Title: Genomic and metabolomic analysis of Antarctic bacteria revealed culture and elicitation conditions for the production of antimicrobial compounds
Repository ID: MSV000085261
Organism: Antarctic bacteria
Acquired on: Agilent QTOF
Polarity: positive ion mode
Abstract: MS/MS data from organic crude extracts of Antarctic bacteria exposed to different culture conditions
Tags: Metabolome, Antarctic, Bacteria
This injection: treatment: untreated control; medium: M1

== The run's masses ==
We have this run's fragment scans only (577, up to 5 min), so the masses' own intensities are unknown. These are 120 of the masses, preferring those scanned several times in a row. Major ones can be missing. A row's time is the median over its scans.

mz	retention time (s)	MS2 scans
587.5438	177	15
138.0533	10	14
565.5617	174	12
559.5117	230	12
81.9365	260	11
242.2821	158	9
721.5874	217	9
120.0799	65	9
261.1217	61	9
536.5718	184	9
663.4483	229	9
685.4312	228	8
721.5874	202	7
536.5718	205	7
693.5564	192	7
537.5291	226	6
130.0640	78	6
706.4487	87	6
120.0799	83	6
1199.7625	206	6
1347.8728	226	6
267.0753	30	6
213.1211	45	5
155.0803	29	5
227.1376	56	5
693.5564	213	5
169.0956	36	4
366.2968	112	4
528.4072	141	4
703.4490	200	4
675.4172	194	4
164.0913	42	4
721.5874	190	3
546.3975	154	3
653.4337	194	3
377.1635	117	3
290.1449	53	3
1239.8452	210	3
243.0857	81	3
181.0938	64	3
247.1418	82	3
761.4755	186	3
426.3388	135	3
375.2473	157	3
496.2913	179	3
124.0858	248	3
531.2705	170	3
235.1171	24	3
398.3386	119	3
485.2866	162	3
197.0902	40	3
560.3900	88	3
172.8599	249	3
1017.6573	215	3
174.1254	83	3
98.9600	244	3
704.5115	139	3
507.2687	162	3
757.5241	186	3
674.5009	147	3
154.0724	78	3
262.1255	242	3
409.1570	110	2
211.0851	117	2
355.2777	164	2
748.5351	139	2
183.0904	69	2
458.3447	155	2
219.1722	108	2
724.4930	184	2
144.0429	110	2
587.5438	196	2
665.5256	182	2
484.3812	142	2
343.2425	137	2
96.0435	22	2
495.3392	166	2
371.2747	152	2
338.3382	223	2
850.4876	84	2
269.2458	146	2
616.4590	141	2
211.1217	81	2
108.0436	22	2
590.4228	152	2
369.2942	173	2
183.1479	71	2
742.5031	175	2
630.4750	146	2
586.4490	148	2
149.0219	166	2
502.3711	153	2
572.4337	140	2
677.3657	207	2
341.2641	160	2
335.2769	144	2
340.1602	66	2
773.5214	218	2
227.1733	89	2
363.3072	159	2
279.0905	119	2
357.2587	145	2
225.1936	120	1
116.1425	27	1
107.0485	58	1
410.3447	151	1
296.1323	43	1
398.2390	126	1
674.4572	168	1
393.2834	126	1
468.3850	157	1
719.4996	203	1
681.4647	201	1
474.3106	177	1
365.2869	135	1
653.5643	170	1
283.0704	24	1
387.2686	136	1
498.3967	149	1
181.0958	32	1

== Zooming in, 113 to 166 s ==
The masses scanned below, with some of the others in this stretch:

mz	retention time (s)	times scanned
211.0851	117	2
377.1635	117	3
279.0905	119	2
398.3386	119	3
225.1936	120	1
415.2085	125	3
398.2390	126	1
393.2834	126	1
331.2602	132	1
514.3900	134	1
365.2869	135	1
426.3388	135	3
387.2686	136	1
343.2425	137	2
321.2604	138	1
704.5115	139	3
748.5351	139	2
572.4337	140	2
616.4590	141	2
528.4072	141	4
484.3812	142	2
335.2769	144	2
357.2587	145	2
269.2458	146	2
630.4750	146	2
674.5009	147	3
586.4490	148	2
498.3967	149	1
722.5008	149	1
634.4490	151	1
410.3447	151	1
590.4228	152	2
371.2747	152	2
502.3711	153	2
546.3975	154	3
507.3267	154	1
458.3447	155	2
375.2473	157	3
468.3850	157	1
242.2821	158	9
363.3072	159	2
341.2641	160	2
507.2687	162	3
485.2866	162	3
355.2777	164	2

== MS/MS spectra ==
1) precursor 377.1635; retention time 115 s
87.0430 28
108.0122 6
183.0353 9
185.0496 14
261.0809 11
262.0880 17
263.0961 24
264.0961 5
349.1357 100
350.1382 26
Best ion formula, uncertain: C24H26O2P+. A better scan would help confirm this.
Chance of each structure for C24H26O2P [M]+: 0.32 Ethyl 4-(triphenylphosphoranyl)butanoate, CCOC(=O)CCC[P+](c1ccccc1)(c1ccccc1)c1ccccc1; 0.07 (1-ethoxy-1-oxobutan-2-yl)-triphenylphosphanium, CCOC(=O)C(CC)[P+](c1ccccc1)(c1ccccc1)c1ccccc1; 0.04 (4-ethoxy-4-oxobutan-2-yl)-triphenylphosphanium, CCOC(=O)CC(C)[P+](c1ccccc1)(c1ccccc1)c1ccccc1; 0.57 none of these

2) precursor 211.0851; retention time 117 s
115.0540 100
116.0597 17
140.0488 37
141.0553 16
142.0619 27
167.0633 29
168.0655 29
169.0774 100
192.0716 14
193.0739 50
Losses from the precursor: H2O to 193.0739. Composition C13H11N2O+; not identified further. A better scan would help confirm this.

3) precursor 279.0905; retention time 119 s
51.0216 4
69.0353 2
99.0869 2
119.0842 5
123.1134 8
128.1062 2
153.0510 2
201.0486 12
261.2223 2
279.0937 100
Composition C18H16OP+; not identified further. A better scan would help confirm this.

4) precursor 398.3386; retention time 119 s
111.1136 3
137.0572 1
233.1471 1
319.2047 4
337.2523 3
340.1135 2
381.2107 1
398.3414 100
Composition C27H44NO+; not identified further. A better scan would help confirm this.

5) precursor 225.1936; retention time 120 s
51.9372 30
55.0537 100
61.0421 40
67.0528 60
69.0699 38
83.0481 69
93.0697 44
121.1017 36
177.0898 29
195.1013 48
Tentatively Dicyclohexylurea, O=C(NC1CCCCC1)NC1CCCCC1 (C13H24N2O, [M+H]+). A better scan would help confirm this.
Chance of each structure for C13H24N2O [M+H]+: 0.52 Dicyclohexylurea, O=C(NC1CCCCC1)NC1CCCCC1; 0.48 none of these

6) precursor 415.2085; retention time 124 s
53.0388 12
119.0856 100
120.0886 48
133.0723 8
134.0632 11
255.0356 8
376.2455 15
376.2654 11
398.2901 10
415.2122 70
Best ion formula, uncertain: C24H31O6+. A better scan would help confirm this.
Chance of each structure: 0.05 Schizandrin, COc1cc2c(c(OC)c1OC)-c1c(cc(OC)c(OC)c1OC)CC(C)(O)C(C)C2 as [M+H-H2O]+; 0.03 Dimethyldibenzylidene sorbitol, Cc1ccc(C2OC3COC(c4ccc(C)c(C)c4)OC3C(C(O)CO)O2)cc1C as [M+H]+; 0.03 CCc1ccc(C2OC3COC(c4ccc(CC)cc4)OC3C(C(O)CO)O2)cc1 as [M+H]+; 0.89 none of these

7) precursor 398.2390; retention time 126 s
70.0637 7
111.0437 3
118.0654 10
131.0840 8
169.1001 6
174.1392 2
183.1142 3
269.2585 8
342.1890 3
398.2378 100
Tentatively CC(C)(C)C(=O)Nc1cc(NC(=O)C(C)(C)C)cc(NC(=O)C(C)(C)C)c1 (C21H33N3O3, [M+Na]+). Another ion of the same compound would help confirm this.

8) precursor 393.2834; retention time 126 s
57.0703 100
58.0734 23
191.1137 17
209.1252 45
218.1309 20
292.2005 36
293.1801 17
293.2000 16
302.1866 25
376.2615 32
Appears at about the same time as scan 7, and together they fit one molecule, C21H33N3O3, as [M+Na]+ there and [M+NH4]+ here. Tentatively CC(C)(C)C(=O)Nc1cc(NC(=O)C(C)(C)C)cc(NC(=O)C(C)(C)C)c1 (C21H33N3O3, [M+NH4]+).
Chance of each structure for C21H33N3O3 [M+NH4]+: 0.68 CC(C)(C)C(=O)Nc1cc(NC(=O)C(C)(C)C)cc(NC(=O)C(C)(C)C)c1; 0.04 CC(C)(C)C(=O)Nc1cccc(NC(=O)C(C)(C)C)c1NC(=O)C(C)(C)C; 0.28 none of these

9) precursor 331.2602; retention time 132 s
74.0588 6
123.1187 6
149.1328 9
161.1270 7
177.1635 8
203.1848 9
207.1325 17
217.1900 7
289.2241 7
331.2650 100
Low-mass fragments fit 149.1328 C11H17+, 74.0588 C3H8NO+. No confident formula. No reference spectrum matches.

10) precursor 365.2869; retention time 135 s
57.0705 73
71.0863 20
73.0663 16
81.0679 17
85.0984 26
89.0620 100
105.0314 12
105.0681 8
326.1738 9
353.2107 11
Fragments: 105.0681 C8H9+, 71.0863 C5H11+, 57.0705 C4H9+. Likely formula C19H40O6 ([M+H]+, ion C19H41O6+). Some main peaks are unassigned, so the spectrum may be mixed.

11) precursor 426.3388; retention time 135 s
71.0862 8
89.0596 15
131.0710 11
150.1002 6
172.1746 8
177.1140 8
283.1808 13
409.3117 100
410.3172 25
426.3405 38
Losses from the precursor: NH3 to 409.3117. Likely formula C21H44O7 ([M+NH4]+, ion C21H48NO7+). Class: Organooxygen compounds.
Chance of each structure for C21H44O7 [M+NH4]+: 0.34 CCCCCCCCCOCCOCCOCCOCCOCCOCCO; 0.66 none of these

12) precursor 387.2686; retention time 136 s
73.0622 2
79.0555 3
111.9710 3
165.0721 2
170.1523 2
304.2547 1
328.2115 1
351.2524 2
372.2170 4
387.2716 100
Appears at about the same time as scan 10, and together they fit one molecule, C19H40O6, as [M+H]+ there and [M+Na]+ here. That would make the ion C19H40NaO6+.

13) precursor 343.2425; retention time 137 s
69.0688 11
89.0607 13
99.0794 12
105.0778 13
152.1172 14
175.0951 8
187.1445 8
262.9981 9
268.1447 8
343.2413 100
Likely formula C17H36O5 ([M+Na]+, ion C17H36NaO5+). Another ion of the same compound would help confirm this.

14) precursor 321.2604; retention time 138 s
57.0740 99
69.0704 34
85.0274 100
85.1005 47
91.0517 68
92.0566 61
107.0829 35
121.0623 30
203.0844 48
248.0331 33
Appears at about the same time as scan 13, and together they fit one molecule, C17H36O5, as [M+Na]+ there and [M+H]+ here. So this ion is probably C17H37O5+.

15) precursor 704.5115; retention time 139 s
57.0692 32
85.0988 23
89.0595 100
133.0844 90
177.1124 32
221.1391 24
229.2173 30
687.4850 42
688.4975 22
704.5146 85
Losses from the precursor: NH3 to 687.4850. Likely formula C34H70O13 ([M+NH4]+, ion C34H74NO13+). Class: Organooxygen compounds.
Chance of each structure for C34H70O13 [M+NH4]+: 0.49 CCCCCCCCCCOCCOCCOCCOCCOCCOCCOCCOCCOCCOCCOCCOCCO; 0.51 none of these

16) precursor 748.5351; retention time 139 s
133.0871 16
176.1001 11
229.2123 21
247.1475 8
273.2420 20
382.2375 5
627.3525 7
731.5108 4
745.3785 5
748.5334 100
Losses from the precursor: NH3 to 731.5108. Best ion formula, uncertain: C36H78NO14+. A better scan would help confirm this.

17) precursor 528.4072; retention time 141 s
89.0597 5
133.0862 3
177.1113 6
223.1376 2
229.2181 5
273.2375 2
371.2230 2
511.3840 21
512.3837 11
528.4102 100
Likely formula C26H54O9 ([M+NH4]+, ion C26H58NO9+). Class: Organooxygen compounds.
Chance of each structure for C26H54O9 [M+NH4]+: 0.48 CCCCCCCCCCOCCOCCOCCOCCOCCOCCOCCOCCO; 0.05 CC(C)CCCCCCCOCCOCCOCCOCCOCCOCCOCCOCCO; 0.04 CCCCCC(CCC)COCCOCCOCCOCCOCCOCCOCCOCCO; 0.43 none of these

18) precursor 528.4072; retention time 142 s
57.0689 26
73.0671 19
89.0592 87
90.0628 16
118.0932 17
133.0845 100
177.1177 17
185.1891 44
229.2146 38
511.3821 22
Losses from the precursor: NH3 to 511.3821. Peaks explained: 185.1891 C12H25O+, 133.0845 C6H13O3+, 89.0592 C4H9O2+. [M+NH4]+ of C26H54O9; a weak lead is CCCCCCCCCCOCCOCCOCCOCCOCCOCCOCCOCCO or something close to it.

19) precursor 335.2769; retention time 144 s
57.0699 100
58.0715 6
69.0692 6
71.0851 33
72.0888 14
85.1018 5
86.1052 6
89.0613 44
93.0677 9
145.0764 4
Likely formula C18H38O5 ([M+H]+, ion C18H39O5+). Class: Organooxygen compounds. A better scan would help confirm this.
Chance of each structure for C18H38O5 [M+H]+: 0.35 2-[2-[2-(2-decoxyethoxy)ethoxy]ethoxy]ethanol, CCCCCCCCCCOCCOCCOCCOCCO; 0.03 2-[2-[2-[2-(6-ethyloctoxy)ethoxy]ethoxy]ethoxy]ethanol, CCC(CC)CCCCCOCCOCCOCCOCCO; 0.03 2-[2-[2-[2-(3-methylnonoxy)ethoxy]ethoxy]ethoxy]ethanol, CCCCCCC(C)CCOCCOCCOCCOCCO; 0.03 2-[2-[2-[2-(2-methylnonoxy)ethoxy]ethoxy]ethoxy]ethanol, CCCCCCCC(C)COCCOCCOCCOCCO; 0.03 2-[2-[2-[2-(8-methylnonoxy)ethoxy]ethoxy]ethoxy]ethanol, CC(C)CCCCCCCOCCOCCOCCOCCO; 0.53 none of these

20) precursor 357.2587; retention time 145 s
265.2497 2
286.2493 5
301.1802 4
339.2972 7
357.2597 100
Comes out with scan 19, and the two masses fit one molecule, C18H38O5, as [M+H]+ there and [M+Na]+ here. Going by this scan only: Best ion formula, uncertain: C20H37O5+. A better scan would help confirm this.

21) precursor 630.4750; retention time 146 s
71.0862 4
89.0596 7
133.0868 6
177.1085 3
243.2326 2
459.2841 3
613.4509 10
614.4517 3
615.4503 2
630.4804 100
Losses from the precursor: NH3 to 613.4509. Likely formula C31H64O11 ([M+NH4]+, ion C31H68NO11+). Class: Organooxygen compounds. A better scan would help confirm this.
Chance of each structure for C31H64O11 [M+NH4]+: 0.42 CCCCCCCCCCCOCCOCCOCCOCCOCCOCCOCCOCCOCCOCCO; 0.05 CCCCCCOCCOCCOCCOCCOCCOCCOCCOCCOCCOCCOCCCCC; 0.04 CCCCCC(CCCCC)OCCOCCOCCOCCOCCOCCOCCOCCOCCOCCO; 0.04 CCCCCCCCCCCCCOC(O)COCCOCCOCCOCCOCCOCCOCCOCCO; 0.03 CCCCCCCOCCOCCOCCOCCOCCOCCOCCOCCOCCOCCOCCCC; 0.42 none of these

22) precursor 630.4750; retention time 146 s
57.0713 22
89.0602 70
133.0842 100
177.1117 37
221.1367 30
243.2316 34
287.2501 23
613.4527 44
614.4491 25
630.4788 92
Composition C31H68NO11+; not identified further. Class: Organooxygen compounds.

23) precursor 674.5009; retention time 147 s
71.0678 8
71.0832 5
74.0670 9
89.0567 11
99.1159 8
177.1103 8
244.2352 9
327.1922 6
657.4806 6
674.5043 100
Composition C33H72NO12+; not identified further. A better scan would help confirm this.

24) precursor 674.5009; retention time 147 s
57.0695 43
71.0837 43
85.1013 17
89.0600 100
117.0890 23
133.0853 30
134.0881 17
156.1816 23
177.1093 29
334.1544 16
Assigned ions: 89.0600 C4H9O2+, 71.0837 C5H11+, 57.0695 C4H9+. [M+NH4]+ of C33H68O12; a weak lead is CCCCCCCCCCCOCCOCCOCCOCCOCCOCCOCCOCCOCCOCCOCCO or something close to it. Class: Organooxygen compounds.

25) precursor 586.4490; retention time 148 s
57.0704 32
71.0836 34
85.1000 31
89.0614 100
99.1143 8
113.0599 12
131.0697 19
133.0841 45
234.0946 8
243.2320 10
Composition C29H64NO10+; not identified further. Class: Organooxygen compounds.

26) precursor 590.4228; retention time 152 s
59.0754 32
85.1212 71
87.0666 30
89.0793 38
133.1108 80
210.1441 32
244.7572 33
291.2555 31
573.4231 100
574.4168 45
Best ion formula, uncertain: C31H60NO9+. A better scan would help confirm this.

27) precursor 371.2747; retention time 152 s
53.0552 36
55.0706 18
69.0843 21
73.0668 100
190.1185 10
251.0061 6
Composition C19H40NaO5+; not identified further. Another ion of the same compound would help confirm this. Some main peaks are unassigned, so the spectrum may be mixed.

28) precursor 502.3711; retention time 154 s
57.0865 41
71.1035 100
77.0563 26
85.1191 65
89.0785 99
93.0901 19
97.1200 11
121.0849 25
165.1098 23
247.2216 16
Best ion formula, uncertain: C27H52NO7+. A better scan would help confirm this. Some main peaks are unassigned, so the spectrum may be mixed.

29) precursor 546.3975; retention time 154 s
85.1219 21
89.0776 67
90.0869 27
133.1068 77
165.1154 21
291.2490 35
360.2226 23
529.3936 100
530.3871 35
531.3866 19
Best ion formula, uncertain: C29H56NO8+. A better scan would help confirm this.

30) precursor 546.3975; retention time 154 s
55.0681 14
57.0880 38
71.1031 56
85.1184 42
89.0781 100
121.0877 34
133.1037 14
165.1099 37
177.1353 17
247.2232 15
Composition C29H56NO8+; not identified further. A better scan would help confirm this. Some main peaks are unassigned, so the spectrum may be mixed.

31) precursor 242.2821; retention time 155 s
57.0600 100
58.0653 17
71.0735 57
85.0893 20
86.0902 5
Best ion formula, uncertain: C16H36N+. A better scan would help confirm this. Some main peaks are unassigned, so the spectrum may be mixed.

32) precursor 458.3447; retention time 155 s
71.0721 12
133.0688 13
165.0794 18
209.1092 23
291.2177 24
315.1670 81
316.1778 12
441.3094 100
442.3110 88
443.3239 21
Tentative formulas, best first: C25H48NO6+, score 0.36. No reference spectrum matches.

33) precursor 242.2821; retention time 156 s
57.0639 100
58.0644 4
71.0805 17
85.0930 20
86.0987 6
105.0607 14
Composition C16H36N+; not identified further. A better scan would help confirm this. Some main peaks are unassigned, so the spectrum may be mixed.

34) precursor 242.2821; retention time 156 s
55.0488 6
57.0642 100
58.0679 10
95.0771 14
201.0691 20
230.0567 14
Best ion formula, uncertain: C16H36N+. Some main peaks are unassigned, so the spectrum may be mixed.

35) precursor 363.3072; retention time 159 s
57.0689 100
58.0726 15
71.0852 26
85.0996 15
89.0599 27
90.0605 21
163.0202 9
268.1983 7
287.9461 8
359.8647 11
[M+H]+ of C20H42O5; probably 3,6,9,12-Tetraoxatetracosan-1-ol, CCCCCCCCCCCCOCCOCCOCCOCCO or a near isomer. Class: Organooxygen compounds. A better scan would help confirm this.
Chance of each structure for C20H42O5 [M+H]+: 0.42 3,6,9,12-Tetraoxatetracosan-1-ol, CCCCCCCCCCCCOCCOCCOCCOCCO; 0.58 none of these

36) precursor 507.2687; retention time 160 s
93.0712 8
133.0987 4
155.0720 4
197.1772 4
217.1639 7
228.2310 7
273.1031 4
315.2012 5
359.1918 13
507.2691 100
Best ion formula, uncertain: C29H40NaO6+. A better scan would help confirm this.

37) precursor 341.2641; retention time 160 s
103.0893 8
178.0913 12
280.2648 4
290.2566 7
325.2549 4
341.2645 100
Best ion formula, uncertain: C18H38NaO4+. Another ion of the same compound would help confirm this.

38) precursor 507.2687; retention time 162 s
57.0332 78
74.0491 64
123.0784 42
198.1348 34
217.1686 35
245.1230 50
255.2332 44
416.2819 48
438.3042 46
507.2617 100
Low-mass fragments fit 57.0332 C3H5O+. No confident formula. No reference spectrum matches.

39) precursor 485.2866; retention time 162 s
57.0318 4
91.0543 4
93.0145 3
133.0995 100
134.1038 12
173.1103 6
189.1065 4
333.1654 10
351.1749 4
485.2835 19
Tentatively CCCc1ccc(C2OC(C(O)CO)C3OC(c4ccc(CCC)cc4)OC(CCC)C3O2)cc1 (C29H40O6, [M+H]+). Class: Benzene and substituted derivatives.
Chance of each structure for C29H40O6 [M+H]+: 0.61 CCCc1ccc(C2OC(C(O)CO)C3OC(c4ccc(CCC)cc4)OC(CCC)C3O2)cc1; 0.39 none of these

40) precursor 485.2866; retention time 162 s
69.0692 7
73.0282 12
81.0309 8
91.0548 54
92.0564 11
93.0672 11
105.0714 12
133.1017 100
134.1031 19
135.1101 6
[M+H]+ of C29H40O6, probably CCCc1ccc(C2OC(C(O)CO)C3OC(c4ccc(CCC)cc4)OC(CCC)C3O2)cc1.
Chance of each structure for C29H40O6 [M+H]+: 0.83 CCCc1ccc(C2OC(C(O)CO)C3OC(c4ccc(CCC)cc4)OC(CCC)C3O2)cc1; 0.17 none of these

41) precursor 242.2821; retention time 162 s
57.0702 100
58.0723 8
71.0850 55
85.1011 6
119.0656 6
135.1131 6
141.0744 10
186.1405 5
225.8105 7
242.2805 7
Composition C16H36N+; not identified further. Class: Organonitrogen compounds. A better scan would help confirm this.

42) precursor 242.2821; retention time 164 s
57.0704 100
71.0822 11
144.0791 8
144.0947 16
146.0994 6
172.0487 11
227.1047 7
Composition C16H36N+; not identified further. Class: Organonitrogen compounds. A better scan would help confirm this.

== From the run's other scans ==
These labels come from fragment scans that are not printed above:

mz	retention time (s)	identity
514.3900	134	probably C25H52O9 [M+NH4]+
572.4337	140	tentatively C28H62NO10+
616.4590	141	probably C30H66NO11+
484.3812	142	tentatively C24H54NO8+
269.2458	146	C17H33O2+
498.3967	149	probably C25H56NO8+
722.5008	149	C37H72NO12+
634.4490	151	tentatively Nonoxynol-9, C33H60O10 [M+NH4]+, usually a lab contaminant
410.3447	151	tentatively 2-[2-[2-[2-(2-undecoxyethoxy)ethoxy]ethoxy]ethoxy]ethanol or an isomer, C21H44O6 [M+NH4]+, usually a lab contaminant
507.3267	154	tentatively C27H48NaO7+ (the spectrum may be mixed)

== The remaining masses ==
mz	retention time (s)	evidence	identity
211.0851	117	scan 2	probably C13H11N2O+
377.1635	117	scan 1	tentatively C24H26O2P+
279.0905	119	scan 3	probably C18H16OP+
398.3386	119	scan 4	probably C27H44NO+
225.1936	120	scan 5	tentatively Dicyclohexylurea, C13H24N2O [M+H]+, usually a lab contaminant
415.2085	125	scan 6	tentatively C24H31O6+
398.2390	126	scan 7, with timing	probably [M+Na]+ of the molecule that gives 393.2834 (C21H33N3O3), usually a lab contaminant
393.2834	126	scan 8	tentatively CC(C)(C)C(=O)Nc1cc(NC(=O)C(C)(C)C)cc(NC(=O)C(C)(C)C)c1, C21H33N3O3 [M+NH4]+, usually a lab contaminant
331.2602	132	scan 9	unlabelled
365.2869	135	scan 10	probably C19H40O6 [M+H]+ (the spectrum may be mixed)
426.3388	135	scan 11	probably C21H44O7 [M+NH4]+
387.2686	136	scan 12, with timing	probably [M+Na]+ of the molecule that gives 365.2869 (C19H40O6)
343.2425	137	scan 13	probably C17H36O5 [M+Na]+
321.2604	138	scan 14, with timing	probably [M+H]+ of the molecule that gives 343.2425 (C17H36O5)
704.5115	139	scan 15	probably C34H70O13 [M+NH4]+
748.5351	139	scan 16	tentatively C36H78NO14+
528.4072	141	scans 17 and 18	tentatively CCCCCCCCCCOCCOCCOCCOCCOCCOCCOCCOCCO or an isomer, C26H54O9 [M+NH4]+, usually a lab contaminant
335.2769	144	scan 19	probably C18H38O5 [M+H]+
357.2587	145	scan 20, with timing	tentatively C20H37O5+, though it may just be [M+Na]+ of the molecule that gives 335.2769 (C18H38O5)
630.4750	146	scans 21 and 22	probably C31H64O11 [M+NH4]+
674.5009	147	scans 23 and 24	tentatively CCCCCCCCCCCOCCOCCOCCOCCOCCOCCOCCOCCOCCOCCOCCO or an isomer, C33H68O12 [M+NH4]+, usually a lab contaminant
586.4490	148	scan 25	C29H64NO10+
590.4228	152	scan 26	tentatively C31H60NO9+, in a PEG-type series, so probably a contaminant
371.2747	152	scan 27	probably C19H40NaO5+ (the spectrum may be mixed)
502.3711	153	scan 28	tentatively C27H52NO7+ (the spectrum may be mixed), in a PEG-type series, so probably a contaminant
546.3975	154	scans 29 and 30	tentatively C29H56NO8+, in a PEG-type series, so probably a contaminant
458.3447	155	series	likely a PEG-type polymer or detergent, one of a series 44.026 Da apart in neutral mass
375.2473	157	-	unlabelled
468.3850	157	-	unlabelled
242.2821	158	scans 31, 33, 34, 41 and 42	tentatively C16H36N+ (the spectrum may be mixed)
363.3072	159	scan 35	likely 3,6,9,12-Tetraoxatetracosan-1-ol or an isomer, C20H42O5 [M+H]+, usually a lab contaminant
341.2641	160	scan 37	tentatively C18H38NaO4+
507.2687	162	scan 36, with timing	probably [M+Na]+ of the molecule that gives 485.2866 (C29H40O6)
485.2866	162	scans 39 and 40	likely CCCc1ccc(C2OC(C(O)CO)C3OC(c4ccc(CCC)cc4)OC(CCC)C3O2)cc1, C29H40O6 [M+H]+
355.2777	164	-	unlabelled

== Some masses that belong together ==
- At 126 s, 2 masses probably come from one molecule, tentatively CC(C)(C)C(=O)Nc1cc(NC(=O)C(C)(C)C)cc(NC(=O)C(C)(C)C)c1 (C21H33N3O3), usually a lab contaminant: 393.2834 [M+NH4]+ and 398.2390 [M+Na]+.
- At 135 s, 2 masses probably come from one molecule, C19H40O6: 365.2869 [M+H]+ and 387.2686 [M+Na]+.
- At 137 s, 2 masses probably come from one molecule, C17H36O5: 343.2425 [M+Na]+ and 321.2604 [M+H]+.
- At 162 s, 2 masses probably come from one molecule, likely CCCc1ccc(C2OC(C(O)CO)C3OC(c4ccc(CCC)cc4)OC(CCC)C3O2)cc1 (C29H40O6): 485.2866 [M+H]+ and 507.2687 [M+Na]+.